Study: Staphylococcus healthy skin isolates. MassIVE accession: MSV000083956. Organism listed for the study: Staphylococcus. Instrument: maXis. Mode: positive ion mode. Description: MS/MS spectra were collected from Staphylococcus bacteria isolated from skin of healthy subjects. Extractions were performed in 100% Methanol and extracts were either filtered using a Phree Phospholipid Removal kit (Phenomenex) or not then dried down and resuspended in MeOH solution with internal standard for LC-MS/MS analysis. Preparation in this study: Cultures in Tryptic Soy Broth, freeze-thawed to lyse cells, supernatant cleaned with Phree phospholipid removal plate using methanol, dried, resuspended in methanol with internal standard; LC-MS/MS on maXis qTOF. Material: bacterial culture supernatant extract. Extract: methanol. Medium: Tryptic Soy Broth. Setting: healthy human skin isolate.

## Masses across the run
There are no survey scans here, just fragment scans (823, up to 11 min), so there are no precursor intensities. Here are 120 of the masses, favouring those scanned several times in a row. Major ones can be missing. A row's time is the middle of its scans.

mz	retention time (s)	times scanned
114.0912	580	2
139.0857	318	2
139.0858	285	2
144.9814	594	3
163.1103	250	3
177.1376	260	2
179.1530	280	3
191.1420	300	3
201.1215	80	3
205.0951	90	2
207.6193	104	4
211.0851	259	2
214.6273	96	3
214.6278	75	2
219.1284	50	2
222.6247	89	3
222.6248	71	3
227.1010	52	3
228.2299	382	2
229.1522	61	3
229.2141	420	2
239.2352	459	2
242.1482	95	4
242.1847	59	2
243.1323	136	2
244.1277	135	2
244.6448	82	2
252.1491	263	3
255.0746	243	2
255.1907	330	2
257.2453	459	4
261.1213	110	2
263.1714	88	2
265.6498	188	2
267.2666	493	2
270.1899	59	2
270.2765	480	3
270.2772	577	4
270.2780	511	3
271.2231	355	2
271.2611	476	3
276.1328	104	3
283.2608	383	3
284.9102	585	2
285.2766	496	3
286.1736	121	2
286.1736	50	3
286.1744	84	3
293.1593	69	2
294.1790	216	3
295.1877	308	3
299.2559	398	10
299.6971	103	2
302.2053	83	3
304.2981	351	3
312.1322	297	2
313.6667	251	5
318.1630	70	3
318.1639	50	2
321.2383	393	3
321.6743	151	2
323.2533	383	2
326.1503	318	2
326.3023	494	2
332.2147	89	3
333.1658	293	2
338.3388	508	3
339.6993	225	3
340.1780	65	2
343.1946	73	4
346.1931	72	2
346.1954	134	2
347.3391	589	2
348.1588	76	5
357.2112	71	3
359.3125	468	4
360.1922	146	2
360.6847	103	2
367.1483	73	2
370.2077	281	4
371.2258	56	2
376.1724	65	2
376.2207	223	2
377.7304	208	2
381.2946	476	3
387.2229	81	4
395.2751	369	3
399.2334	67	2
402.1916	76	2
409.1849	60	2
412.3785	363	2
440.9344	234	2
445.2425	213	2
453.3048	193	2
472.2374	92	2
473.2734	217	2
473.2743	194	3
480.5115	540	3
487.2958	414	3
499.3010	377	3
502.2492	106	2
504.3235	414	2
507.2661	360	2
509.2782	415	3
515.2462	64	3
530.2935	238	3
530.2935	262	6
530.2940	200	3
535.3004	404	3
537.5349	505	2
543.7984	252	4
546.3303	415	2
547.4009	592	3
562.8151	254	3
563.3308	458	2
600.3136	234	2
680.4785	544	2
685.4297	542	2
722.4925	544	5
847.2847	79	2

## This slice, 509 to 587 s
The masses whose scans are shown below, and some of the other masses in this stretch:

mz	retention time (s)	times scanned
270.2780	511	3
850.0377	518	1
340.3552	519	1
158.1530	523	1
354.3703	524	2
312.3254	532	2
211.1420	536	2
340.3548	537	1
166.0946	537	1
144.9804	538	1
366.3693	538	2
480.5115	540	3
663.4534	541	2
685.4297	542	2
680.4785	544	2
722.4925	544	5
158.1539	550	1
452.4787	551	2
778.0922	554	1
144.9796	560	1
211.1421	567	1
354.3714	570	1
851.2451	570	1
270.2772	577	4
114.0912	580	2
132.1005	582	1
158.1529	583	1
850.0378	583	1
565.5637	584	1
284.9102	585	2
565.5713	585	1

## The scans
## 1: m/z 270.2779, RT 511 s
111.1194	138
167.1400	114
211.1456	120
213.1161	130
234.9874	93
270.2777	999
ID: Ion formula probably C17H36NO+. A better scan would help confirm this.

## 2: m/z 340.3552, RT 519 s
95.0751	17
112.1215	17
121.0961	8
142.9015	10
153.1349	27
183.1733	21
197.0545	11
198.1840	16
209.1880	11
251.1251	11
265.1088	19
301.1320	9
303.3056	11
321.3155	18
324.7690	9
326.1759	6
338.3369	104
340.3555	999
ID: Ion formula probably C22H46NO+. A better scan would help confirm this.

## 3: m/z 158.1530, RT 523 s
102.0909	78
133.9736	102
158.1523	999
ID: Ion formula probably C9H20NO+. A better scan would help confirm this.

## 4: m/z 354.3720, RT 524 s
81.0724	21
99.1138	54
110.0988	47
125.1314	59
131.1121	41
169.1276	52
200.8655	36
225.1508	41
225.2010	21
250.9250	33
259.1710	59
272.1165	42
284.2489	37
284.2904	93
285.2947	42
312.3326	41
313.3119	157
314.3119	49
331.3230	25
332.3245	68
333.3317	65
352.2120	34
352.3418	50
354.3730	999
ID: The ion is C23H48NO+. A better scan would help confirm this.

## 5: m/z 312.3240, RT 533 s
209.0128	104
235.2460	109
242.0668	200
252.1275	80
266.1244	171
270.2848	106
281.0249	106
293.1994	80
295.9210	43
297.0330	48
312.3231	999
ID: Ion formula probably C20H42NO+. A better scan would help confirm this.

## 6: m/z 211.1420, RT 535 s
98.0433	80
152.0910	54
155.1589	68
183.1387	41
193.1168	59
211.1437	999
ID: Ion formula probably C11H19N2O2+. A better scan would help confirm this.

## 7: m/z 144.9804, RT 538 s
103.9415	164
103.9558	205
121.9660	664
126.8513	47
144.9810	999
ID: Likely inorganic or metal-containing ion. A better scan would help confirm this. Estimated probability 0.70.

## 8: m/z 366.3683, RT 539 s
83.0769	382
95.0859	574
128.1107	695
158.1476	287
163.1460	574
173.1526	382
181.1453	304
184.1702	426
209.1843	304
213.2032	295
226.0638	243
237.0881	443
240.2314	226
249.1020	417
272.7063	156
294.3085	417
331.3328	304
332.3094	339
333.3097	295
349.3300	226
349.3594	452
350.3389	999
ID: Ion formula probably C24H48NO+. A better scan would help confirm this.

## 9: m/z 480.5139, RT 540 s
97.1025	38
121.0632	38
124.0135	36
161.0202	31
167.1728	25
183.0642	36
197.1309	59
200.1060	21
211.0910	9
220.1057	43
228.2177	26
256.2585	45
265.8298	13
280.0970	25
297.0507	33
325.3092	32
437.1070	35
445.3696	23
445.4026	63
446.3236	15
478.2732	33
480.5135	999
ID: Ion formula probably C32H66NO+. A better scan would help confirm this.

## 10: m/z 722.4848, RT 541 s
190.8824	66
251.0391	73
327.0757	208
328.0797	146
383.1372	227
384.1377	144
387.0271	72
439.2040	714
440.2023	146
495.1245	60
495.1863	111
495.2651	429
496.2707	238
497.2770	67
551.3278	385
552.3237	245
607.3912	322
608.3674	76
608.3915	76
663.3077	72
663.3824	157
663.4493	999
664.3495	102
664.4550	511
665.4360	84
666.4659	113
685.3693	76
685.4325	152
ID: Ion formula probably C44H69NO5P+. Estimated probability 0.58.
Peak formulas, by exact mass: 327.0757: C18H16O4P+; 383.1372: C22H24O4P+; 439.2040: C26H32O4P+; 440.2023: C25H31NO4P+; 495.2651: C30H40O4P+; 551.3278: C34H48O4P+; 552.3237: C33H47NO4P+; 607.3912: C38H56O4P+; 608.3915: C37H55NO4P+; 663.4493: C42H64O4P+ (C2H5NO lost); 664.4550: C41H63NO4P+ (C3H6O lost); 665.4360: C41H62O5P+ (C3H7N lost); 666.4659: C41H65NO4P+ (C3H4O lost)

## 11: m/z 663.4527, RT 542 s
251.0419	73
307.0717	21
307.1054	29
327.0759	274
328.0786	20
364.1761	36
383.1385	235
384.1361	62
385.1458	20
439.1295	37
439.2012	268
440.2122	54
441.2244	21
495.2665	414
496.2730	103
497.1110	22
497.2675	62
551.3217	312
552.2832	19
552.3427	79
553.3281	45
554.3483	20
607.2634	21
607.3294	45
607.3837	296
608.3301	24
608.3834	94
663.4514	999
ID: Formula C42H63O4P, ion [M+H]+. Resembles Tris(2,4-di-tert-butylphenyl)phosphate (CC(C)(C)c1ccc(OP(=O)(Oc2ccc(C(C)(C)C)cc2C(C)(C)C)Oc2ccc(C(C)(C)C)cc2C(C)(C)C)c(C(C)(C)C)c1) but not peak for peak; possibly an isomer. (Organic phosphoric acids and derivatives).
Peak formulas, by exact mass: 327.0759: C18H16O4P+; 383.1385: C22H24O4P+; 439.2012: C26H32O4P+; 495.2665: C30H40O4P+; 663.4514: precursor

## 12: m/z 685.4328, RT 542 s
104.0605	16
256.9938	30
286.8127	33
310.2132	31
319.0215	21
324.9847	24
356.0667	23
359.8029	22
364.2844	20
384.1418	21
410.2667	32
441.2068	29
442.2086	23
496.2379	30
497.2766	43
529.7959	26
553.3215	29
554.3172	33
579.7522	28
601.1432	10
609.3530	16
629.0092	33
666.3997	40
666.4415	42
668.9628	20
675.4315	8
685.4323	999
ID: The ion is C42H63NaO4P+. Another ion of the same compound would help confirm this.

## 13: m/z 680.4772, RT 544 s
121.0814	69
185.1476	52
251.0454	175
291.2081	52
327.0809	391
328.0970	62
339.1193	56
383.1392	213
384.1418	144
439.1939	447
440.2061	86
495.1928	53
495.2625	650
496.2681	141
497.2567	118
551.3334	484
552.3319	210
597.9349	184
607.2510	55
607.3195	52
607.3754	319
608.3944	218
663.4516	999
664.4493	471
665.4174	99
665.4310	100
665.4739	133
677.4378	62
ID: Comes out with scan 11, and the two masses fit one molecule, C42H63O4P, as [M+H]+ there and [M+NH4]+ here. The ion is then C42H67NO4P+.
Peak formulas, by exact mass: 251.0454: C12H12O4P+; 383.1392: C22H24O4P+; 495.2625: C30H40O4P+; 551.3334: C34H48O4P+; 663.4516: C42H64O4P+ (NH3 lost); 664.4493: C41H63NO4P+ (CH4 lost)

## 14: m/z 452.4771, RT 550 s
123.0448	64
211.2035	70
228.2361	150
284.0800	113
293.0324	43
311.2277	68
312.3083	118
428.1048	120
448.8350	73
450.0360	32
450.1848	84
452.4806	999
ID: Ion formula probably C30H62NO+. A better scan would help confirm this.

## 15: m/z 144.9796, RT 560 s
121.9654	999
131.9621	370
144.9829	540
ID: Likely inorganic or metal-containing ion. A better scan would help confirm this. Estimated probability 0.71.

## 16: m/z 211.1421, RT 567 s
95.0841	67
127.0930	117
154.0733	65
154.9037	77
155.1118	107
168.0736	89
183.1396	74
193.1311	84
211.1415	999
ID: Ion formula probably C11H19N2O2+. A better scan would help confirm this.

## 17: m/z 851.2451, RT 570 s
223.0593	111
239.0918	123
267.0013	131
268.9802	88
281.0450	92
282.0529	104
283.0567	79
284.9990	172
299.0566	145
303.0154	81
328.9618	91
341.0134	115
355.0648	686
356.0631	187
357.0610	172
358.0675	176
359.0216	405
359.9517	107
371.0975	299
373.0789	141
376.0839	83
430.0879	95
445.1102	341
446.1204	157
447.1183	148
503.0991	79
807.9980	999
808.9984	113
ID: Likely siloxane background ion. A better scan would help confirm this. Estimated probability 0.93.

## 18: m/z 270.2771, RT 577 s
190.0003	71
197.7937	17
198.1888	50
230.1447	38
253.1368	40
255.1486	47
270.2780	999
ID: Ion formula probably C17H36NO+. A better scan would help confirm this.

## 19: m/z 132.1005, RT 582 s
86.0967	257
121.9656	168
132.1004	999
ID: Likely formula C6H13NO2 ([M+H]+, ion C6H14NO2+). A better scan would help confirm this. Estimated probability 0.82.
Peak formulas, by exact mass: 86.0967: C5H12N+ (CH2O2 lost); 132.1004: precursor
Candidates for C6H13NO2 [M+H]+, with the chance of each: Isoleucine, CCC(C)C(N)C(=O)O (28%); Leucine, CC(C)CC(N)C(=O)O (4%); something else (68%)

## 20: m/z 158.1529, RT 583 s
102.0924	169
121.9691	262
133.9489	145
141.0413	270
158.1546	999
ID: Ion formula probably C9H20NO+.

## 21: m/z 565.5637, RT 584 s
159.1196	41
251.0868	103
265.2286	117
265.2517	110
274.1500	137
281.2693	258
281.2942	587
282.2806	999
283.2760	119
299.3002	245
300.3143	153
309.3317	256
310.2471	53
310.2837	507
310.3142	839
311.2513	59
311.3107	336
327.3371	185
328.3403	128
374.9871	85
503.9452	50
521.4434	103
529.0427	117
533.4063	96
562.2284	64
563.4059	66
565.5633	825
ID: Tentatively N-[2-(hexadecanoylamino)ethyl]octadecanamide, CCCCCCCCCCCCCCCCCC(=O)NCCNC(=O)CCCCCCCCCCCCCCC or a related isomer (C36H72N2O2, [M+H]+). A better scan would help confirm this. Estimated probability 0.69.
Peak formulas, by exact mass: 265.2286: C16H29N2O+; 265.2517: C18H33O+; 281.2942: C18H37N2+; 282.2806: C18H36NO+; 283.2760: C17H35N2O+; 327.3371: C20H43N2O+; 565.5633: precursor

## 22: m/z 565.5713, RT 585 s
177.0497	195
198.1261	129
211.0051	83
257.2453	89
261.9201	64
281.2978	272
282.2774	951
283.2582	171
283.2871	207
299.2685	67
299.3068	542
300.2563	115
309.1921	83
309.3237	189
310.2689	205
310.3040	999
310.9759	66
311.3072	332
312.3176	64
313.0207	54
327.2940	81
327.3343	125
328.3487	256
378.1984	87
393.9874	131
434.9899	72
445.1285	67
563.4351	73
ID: The ion is C36H73N2O2+. A better scan would help confirm this.

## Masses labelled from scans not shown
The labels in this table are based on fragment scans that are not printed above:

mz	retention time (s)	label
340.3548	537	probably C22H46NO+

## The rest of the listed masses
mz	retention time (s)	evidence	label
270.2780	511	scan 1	tentatively C17H36NO+
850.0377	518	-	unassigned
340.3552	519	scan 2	tentatively C22H46NO+
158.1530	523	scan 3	tentatively C9H20NO+
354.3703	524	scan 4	probably C23H48NO+
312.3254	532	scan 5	tentatively C20H42NO+
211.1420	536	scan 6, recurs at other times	tentatively C11H19N2O2+ (perhaps background, or a peak's tail)
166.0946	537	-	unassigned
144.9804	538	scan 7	probably an inorganic or metal-containing ion
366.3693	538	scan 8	tentatively C24H48NO+
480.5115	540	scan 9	tentatively C32H66NO+
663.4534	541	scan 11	tentatively Tris(2,4-di-tert-butylphenyl)phosphate or an isomer, C42H63O4P [M+H]+, usually a lab contaminant
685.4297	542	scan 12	probably C42H63NaO4P+
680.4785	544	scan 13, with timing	probably [M+NH4]+ of the molecule that gives 663.4534 (tentatively Tris(2,4-di-tert-butylphenyl)phosphate or an isomer), usually a lab contaminant
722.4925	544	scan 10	tentatively C44H69NO5P+
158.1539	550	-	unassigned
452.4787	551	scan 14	tentatively C30H62NO+
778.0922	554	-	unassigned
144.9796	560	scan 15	probably an inorganic or metal-containing ion
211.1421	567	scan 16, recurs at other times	tentatively C11H19N2O2+ (perhaps background, or a peak's tail)
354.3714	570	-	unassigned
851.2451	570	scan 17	probably a siloxane background ion
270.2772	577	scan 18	tentatively C17H36NO+
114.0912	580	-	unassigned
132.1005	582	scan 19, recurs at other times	probably C6H13NO2 [M+H]+ (perhaps background, or a peak's tail)
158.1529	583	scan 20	tentatively C9H20NO+
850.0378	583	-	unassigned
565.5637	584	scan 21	tentatively N-[2-(hexadecanoylamino)ethyl]octadecanamide or an isomer, C36H72N2O2 [M+H]+, usually a lab contaminant
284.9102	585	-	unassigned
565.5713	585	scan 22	probably C36H73N2O2+

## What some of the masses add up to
- At 541 s, 2 masses probably come from one molecule, tentatively Tris(2,4-di-tert-butylphenyl)phosphate or an isomer (C42H63O4P), usually a lab contaminant: 663.4534 [M+H]+ and 680.4785 [M+NH4]+.